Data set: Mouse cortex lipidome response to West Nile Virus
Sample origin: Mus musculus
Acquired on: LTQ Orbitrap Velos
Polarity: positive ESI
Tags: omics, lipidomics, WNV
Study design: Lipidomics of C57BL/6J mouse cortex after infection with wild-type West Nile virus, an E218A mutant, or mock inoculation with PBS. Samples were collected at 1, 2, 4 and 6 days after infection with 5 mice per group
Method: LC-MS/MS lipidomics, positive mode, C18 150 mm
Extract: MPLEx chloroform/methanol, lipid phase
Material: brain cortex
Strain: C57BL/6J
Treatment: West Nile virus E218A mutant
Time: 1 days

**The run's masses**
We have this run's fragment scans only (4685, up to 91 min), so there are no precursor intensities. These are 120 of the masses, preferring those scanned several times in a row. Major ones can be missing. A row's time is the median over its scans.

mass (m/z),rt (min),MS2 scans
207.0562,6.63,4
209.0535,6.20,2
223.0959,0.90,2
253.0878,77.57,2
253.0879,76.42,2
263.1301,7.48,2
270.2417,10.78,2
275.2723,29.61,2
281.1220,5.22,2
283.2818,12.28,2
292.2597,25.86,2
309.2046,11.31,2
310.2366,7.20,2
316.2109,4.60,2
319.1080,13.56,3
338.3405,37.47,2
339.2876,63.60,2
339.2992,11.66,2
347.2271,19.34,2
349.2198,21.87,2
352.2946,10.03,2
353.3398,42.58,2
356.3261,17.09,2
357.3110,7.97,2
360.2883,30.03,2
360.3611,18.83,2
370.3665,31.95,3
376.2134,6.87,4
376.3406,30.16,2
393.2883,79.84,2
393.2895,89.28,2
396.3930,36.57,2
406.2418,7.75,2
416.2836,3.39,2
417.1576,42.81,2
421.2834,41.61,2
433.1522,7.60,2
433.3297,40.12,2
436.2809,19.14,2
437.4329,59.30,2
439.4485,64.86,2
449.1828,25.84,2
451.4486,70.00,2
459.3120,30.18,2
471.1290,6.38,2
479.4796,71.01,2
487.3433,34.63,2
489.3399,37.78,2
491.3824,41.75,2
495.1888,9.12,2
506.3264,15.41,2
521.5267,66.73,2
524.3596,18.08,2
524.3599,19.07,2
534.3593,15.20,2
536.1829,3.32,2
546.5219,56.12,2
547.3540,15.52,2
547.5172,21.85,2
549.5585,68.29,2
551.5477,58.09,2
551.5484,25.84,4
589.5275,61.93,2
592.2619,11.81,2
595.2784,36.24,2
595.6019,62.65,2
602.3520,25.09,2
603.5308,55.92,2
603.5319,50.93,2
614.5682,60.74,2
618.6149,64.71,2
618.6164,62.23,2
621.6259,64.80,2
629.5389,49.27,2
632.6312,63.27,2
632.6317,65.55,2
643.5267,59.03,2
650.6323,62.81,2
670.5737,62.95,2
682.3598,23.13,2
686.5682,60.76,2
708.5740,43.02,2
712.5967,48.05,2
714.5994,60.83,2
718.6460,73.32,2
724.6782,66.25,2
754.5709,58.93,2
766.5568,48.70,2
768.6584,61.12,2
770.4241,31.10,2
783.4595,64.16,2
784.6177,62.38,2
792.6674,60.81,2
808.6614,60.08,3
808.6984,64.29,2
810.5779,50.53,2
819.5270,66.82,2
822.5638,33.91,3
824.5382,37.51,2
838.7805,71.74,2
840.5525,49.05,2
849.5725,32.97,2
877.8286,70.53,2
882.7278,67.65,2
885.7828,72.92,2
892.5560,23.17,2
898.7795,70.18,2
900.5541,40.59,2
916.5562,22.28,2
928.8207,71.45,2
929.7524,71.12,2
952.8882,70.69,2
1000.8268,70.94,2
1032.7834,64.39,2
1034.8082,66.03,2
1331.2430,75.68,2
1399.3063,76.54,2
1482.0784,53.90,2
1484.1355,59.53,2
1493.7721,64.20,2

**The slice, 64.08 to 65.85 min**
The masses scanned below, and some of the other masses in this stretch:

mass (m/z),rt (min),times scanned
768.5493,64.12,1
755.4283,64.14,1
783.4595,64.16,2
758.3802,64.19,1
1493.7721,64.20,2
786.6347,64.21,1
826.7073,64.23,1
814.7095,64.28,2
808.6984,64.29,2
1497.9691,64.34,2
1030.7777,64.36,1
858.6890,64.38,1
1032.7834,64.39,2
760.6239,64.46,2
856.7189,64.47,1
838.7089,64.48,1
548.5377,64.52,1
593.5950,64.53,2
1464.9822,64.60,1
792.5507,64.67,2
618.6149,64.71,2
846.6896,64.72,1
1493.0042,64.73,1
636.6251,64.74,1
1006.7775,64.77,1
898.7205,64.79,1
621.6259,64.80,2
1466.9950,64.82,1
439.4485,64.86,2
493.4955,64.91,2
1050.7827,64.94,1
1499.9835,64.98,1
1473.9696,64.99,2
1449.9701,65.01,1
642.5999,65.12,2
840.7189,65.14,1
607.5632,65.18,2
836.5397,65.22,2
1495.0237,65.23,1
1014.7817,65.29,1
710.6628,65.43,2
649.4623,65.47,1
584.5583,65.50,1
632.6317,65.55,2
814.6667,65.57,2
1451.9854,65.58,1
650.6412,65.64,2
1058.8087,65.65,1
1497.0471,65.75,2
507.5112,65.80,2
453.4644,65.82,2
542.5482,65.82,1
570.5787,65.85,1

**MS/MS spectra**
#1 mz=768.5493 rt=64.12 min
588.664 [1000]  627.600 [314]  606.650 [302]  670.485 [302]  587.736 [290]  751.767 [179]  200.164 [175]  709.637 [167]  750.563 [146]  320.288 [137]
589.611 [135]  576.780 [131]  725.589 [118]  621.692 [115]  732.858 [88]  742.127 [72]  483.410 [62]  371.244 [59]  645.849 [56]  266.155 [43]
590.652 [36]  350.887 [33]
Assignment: Tentative composition C43H79NO8P+.

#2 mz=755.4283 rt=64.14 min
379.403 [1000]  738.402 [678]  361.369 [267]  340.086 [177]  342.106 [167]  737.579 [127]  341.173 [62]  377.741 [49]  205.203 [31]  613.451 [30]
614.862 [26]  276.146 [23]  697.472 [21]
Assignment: Losses from the precursor: NH3 to 738.402. Tentative formulas, best first: C38H63N2O13+, score 0.58. The first would be C38H59NO13 as [M+NH4]+. Under C38H63N2O13+: assigned product ions: 738.402 C38H60NO13+, 379.403 C25H51N2+, 341.173 C21H25O4+, 340.086 C11H18NO11+. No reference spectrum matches.

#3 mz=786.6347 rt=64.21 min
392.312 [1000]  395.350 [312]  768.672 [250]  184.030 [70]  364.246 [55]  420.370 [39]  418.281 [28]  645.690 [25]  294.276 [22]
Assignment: Tentative composition C45H89NO7P+.

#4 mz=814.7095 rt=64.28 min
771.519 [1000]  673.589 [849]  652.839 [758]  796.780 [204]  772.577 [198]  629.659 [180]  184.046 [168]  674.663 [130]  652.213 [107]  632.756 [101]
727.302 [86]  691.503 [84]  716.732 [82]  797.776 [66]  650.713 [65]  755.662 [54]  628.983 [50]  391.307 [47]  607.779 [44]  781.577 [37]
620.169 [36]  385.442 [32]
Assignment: Tentative composition C48H96NO8+. A better scan would help confirm this. Much of the strong signal is not assigned to this ion.

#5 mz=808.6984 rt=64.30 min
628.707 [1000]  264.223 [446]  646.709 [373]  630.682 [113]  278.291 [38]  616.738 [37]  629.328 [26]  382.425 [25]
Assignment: The ion is C49H94NO7+. A better scan would help confirm this.

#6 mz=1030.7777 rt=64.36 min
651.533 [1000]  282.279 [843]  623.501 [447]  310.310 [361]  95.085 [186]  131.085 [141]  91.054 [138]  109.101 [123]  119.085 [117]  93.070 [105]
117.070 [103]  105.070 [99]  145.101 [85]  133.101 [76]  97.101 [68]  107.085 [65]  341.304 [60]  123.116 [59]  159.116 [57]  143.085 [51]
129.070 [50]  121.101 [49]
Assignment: Tentative composition C61H109NO9P+. A better scan would help confirm this.
Chance of each structure for C61H108NO9P [M+H]+:
- 0.06 CCC=CCC=CCC=CCCCCCCCCCC(=O)OCC(COP(=O)(O)OCCNC(=O)CCCCCCCCCCCCCCC)OC(=O)CCCCCCCCCC=CCC=CCC=CCC
- 0.03 CCC=CCC=CCC=CCC=CCC=CCC=CCCCCCCCCCCCCCCCCC(=O)OCC(COP(=O)(O)OCCNC(=O)CCCCCCCCCCCCCCC)OC(=O)CCC
- 0.03 CCC=CCC=CCC=CCCCCCCCCCC(=O)OC(COC(=O)CCCCCCC=CCC=CCC=CCCCCC)COP(=O)(O)OCCNC(=O)CCCCCCCCCCCCCCC
- 0.88 none of these
Peaks:
- 341.304 C21H41O3+
- 310.310 C20H40NO+
- 282.279 C18H36NO+
- 159.116 C12H15+
- 145.101 C11H13+
- 143.085 C11H11+
- 133.101 C10H13+
- 131.085 C10H11+
- 129.070 C10H9+
- 123.116 C9H15+
- 121.101 C9H13+
- 119.085 C9H11+
- 117.070 C9H9+
- 109.101 C8H13+
- 107.085 C8H11+
- 105.070 C8H9+
- 97.101 C7H13+
- 95.085 C7H11+
- 93.070 C7H9+
- 91.054 C7H7+

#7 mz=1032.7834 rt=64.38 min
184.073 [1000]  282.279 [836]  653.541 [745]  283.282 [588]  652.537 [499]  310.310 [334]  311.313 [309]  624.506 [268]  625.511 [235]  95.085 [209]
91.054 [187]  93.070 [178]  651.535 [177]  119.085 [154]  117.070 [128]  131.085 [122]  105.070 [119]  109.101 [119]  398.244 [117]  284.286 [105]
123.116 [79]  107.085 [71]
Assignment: Tentative composition C61H109NO9P+. What was isolated is the M+2 isotope of that ion.

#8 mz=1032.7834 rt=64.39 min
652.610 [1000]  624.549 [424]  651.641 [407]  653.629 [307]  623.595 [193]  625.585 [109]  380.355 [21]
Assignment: Tentative composition C61H109NO9P+. What was isolated is the M+2 isotope of that ion.

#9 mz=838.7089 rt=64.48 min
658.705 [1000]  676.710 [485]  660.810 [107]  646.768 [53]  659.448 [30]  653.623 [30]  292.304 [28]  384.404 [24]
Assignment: The ion is C50H96NO8+. A better scan would help confirm this.

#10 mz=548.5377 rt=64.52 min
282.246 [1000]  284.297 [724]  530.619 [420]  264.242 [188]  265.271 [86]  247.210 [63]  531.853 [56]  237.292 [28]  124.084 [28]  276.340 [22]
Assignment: Tentative composition C36H70NO2+.

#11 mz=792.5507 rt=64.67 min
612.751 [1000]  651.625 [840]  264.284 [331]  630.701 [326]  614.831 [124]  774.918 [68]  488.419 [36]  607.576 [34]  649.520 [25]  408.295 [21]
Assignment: Tentative composition C45H79NO8P+. Much of the strong signal is not assigned to this ion.

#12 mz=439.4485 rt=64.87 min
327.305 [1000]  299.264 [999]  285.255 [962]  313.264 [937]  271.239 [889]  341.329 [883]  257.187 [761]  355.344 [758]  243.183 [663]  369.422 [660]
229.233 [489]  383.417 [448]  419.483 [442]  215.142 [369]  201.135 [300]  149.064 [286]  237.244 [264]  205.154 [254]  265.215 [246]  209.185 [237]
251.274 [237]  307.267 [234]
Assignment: The ion is C29H59O2+. A better scan would help confirm this. Much of the strong signal is not assigned to this ion.

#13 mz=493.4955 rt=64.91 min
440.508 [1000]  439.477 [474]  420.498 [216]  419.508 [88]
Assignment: Tentative composition C33H65O2+. This ion alone may not settle the call. Much of the strong signal is not assigned to this ion.

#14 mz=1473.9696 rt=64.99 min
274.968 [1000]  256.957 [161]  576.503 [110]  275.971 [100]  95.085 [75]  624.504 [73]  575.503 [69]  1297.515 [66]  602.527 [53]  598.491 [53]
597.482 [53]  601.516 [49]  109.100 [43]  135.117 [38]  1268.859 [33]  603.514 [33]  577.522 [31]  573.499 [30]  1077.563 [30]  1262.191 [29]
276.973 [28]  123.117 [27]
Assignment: A weak lead: CL 72:7, C81H144O17P2, [M+Na]+. A better scan would help confirm this.
Peaks:
- 274.968 C3H10NaO9P2+
- 256.957 C3H8NaO8P2+
- 109.100 C8H13+
- 95.085 C7H11+

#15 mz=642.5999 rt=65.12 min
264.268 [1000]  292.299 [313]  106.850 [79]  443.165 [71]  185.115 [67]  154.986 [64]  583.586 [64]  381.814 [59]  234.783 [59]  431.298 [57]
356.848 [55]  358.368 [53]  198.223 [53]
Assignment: The ion is C39H80NO5+. Class: Sphingolipids.
Peaks:
- 358.368 C22H48NO2+
- 292.299 C20H38N+
- 264.268 C18H34N+

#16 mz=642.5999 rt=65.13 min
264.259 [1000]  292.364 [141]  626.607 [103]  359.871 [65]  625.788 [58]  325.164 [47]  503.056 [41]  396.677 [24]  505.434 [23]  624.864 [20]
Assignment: Tentative composition C39H80NO5+.

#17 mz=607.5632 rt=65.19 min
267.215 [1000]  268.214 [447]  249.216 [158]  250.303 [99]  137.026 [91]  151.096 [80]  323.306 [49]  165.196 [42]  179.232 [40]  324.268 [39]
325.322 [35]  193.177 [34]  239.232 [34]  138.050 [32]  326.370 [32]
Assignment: The ion is C39H75O4+. A better scan would help confirm this.

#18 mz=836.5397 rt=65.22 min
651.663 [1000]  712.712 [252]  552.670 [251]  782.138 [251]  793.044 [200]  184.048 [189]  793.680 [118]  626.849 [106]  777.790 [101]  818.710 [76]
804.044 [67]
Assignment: The ion is C46H79NO10P+. A better scan would help confirm this.

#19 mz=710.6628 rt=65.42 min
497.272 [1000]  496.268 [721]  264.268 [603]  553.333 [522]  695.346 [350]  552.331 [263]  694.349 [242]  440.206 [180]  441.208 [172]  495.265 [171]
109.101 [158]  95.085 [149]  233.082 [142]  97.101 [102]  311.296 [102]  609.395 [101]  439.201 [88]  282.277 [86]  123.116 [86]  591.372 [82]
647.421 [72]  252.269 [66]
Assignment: By mass alone: 123.116 C9H15+, 109.101 C8H13+, 97.101 C7H13+, 95.085 C7H11+. No formula scored well. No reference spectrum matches.

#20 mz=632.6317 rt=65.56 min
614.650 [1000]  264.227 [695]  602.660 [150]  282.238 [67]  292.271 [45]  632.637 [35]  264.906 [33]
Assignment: The ion is C42H82NO2+. A better scan would help confirm this. Much of the strong signal is not assigned to this ion.

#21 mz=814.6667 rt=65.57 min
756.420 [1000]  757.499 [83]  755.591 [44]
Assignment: Tentative composition C54H88NO4+. A better scan would help confirm this. Much of the strong signal is not assigned to this ion.

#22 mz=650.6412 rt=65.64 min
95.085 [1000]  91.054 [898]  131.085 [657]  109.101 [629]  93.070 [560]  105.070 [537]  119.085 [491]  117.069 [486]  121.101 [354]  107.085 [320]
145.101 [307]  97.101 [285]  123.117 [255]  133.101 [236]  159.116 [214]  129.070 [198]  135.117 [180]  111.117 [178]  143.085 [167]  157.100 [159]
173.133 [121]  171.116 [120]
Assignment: Tentative composition C42H84NO3+. This ion alone may not settle the call.
Peaks:
- 173.133 C13H17+
- 171.116 C13H15+
- 159.116 C12H15+
- 157.100 C12H13+
- 145.101 C11H13+
- 143.085 C11H11+
- 135.117 C10H15+
- 133.101 C10H13+
- 131.085 C10H11+
- 129.070 C10H9+
- 123.117 C9H15+
- 121.101 C9H13+
- 119.085 C9H11+
- 117.069 C9H9+
- 111.117 C8H15+
- 109.101 C8H13+
- 107.085 C8H11+
- 105.070 C8H9+
- 97.101 C7H13+
- 95.085 C7H11+
- 93.070 C7H9+
- 91.054 C7H7+

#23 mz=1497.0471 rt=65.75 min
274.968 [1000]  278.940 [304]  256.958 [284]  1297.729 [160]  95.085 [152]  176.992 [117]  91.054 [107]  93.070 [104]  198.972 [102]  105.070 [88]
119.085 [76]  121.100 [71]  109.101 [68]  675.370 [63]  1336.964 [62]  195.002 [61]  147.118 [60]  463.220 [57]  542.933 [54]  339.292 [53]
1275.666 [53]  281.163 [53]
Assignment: Tentative composition C83H152NO17P2+. Class: Glycerophospholipids.
Peaks:
- 1336.964 C72H140NO16P2+
- 463.220 C18H41O9P2+
- 121.100 C9H13+
- 119.085 C9H11+
- 109.101 C8H13+
- 105.070 C8H9+
- 95.085 C7H11+
- 93.070 C7H9+
- 91.054 C7H7+

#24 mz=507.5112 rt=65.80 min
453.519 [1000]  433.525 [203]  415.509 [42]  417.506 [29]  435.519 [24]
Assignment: Tentative composition C34H67O2+. A better scan would help confirm this. Much of the strong signal is not assigned to this ion.

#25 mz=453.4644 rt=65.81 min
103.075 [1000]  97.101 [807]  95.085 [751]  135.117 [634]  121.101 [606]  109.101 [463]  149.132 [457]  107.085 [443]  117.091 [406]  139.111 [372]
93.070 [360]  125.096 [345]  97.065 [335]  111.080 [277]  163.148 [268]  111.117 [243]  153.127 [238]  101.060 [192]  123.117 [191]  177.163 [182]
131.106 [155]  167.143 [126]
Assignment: Tentatively methyl nonacosanoate, CCCCCCCCCCCCCCCCCCCCCCCCCCCCC(=O)OC or a related isomer (C30H60O2, [M+H]+). Class: Fatty Acyls.
Chance of each structure for C30H60O2 [M+H]+:
- 0.37 methyl nonacosanoate, CCCCCCCCCCCCCCCCCCCCCCCCCCCCC(=O)OC
- 0.06 ethyl octacosanoate, CCCCCCCCCCCCCCCCCCCCCCCCCCCC(=O)OCC
- 0.04 Octyl docosanoate, CCCCCCCCCCCCCCCCCCCCCC(=O)OCCCCCCCC
- 0.53 none of these
Peaks:
- 177.163 C13H21+
- 167.143 C11H19O+
- 163.148 C12H19+
- 153.127 C10H17O+
- 149.132 C11H17+
- 139.111 C9H15O+
- 135.117 C10H15+
- 131.106 C7H15O2+
- 125.096 C8H13O+
- 123.117 C9H15+
- 121.101 C9H13+
- 117.091 C6H13O2+
- 111.117 C8H15+
- 111.080 C7H11O+
- 109.101 C8H13+
- 107.085 C8H11+
- 103.075 C5H11O2+
- 101.060 C5H9O2+
- 97.101 C7H13+
- 97.065 C6H9O+
- 95.085 C7H11+
- 93.070 C7H9+

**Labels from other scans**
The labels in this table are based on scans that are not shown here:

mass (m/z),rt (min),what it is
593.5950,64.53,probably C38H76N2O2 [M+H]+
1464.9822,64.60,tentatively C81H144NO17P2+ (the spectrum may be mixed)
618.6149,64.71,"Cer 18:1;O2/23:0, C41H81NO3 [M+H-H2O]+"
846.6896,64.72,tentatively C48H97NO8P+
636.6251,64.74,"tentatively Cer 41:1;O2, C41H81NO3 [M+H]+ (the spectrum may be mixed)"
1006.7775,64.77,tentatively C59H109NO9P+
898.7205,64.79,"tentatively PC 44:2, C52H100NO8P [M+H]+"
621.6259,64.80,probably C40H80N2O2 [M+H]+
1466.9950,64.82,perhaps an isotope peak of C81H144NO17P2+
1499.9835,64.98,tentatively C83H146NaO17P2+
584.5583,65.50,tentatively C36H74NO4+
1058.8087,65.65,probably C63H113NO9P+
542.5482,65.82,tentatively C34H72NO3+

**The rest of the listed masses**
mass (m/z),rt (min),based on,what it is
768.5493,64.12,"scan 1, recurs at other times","tentatively C43H79NO8P+ (perhaps background, or a peak's tail)"
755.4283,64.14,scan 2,unknown
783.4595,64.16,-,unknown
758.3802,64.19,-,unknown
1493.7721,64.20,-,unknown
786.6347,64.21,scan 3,tentatively C45H89NO7P+
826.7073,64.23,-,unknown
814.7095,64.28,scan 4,tentatively C48H96NO8+ (the spectrum may be mixed)
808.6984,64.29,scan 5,probably C49H94NO7+
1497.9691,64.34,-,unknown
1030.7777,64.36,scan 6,tentatively C61H109NO9P+
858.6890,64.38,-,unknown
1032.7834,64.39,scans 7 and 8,perhaps an isotope peak of C61H109NO9P+
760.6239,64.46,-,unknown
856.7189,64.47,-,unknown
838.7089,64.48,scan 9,probably C50H96NO8+
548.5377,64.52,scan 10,tentatively C36H70NO2+
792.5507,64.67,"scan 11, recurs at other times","tentatively C45H79NO8P+ (the spectrum may be mixed) (perhaps background, or a peak's tail)"
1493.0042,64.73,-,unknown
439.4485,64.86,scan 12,probably C29H59O2+ (the spectrum may be mixed)
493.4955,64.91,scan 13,tentatively C33H65O2+ (the spectrum may be mixed)
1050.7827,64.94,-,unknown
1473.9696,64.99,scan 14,"tentatively CL 72:7, C81H144O17P2 [M+Na]+"
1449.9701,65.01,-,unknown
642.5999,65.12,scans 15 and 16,C39H80NO5+
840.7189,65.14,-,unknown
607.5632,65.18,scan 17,probably C39H75O4+
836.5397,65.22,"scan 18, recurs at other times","probably C46H79NO10P+ (perhaps background, or a peak's tail)"
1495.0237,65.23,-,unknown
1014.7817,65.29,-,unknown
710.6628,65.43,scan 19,unknown
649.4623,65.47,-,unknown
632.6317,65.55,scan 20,probably C42H82NO2+ (the spectrum may be mixed)
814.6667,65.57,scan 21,tentatively C54H88NO4+ (the spectrum may be mixed)
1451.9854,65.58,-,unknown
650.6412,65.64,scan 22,tentatively C42H84NO3+
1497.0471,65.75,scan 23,tentatively C83H152NO17P2+
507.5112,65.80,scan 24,tentatively C34H67O2+ (the spectrum may be mixed)
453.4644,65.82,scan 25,"tentatively methyl nonacosanoate or an isomer, C30H60O2 [M+H]+"
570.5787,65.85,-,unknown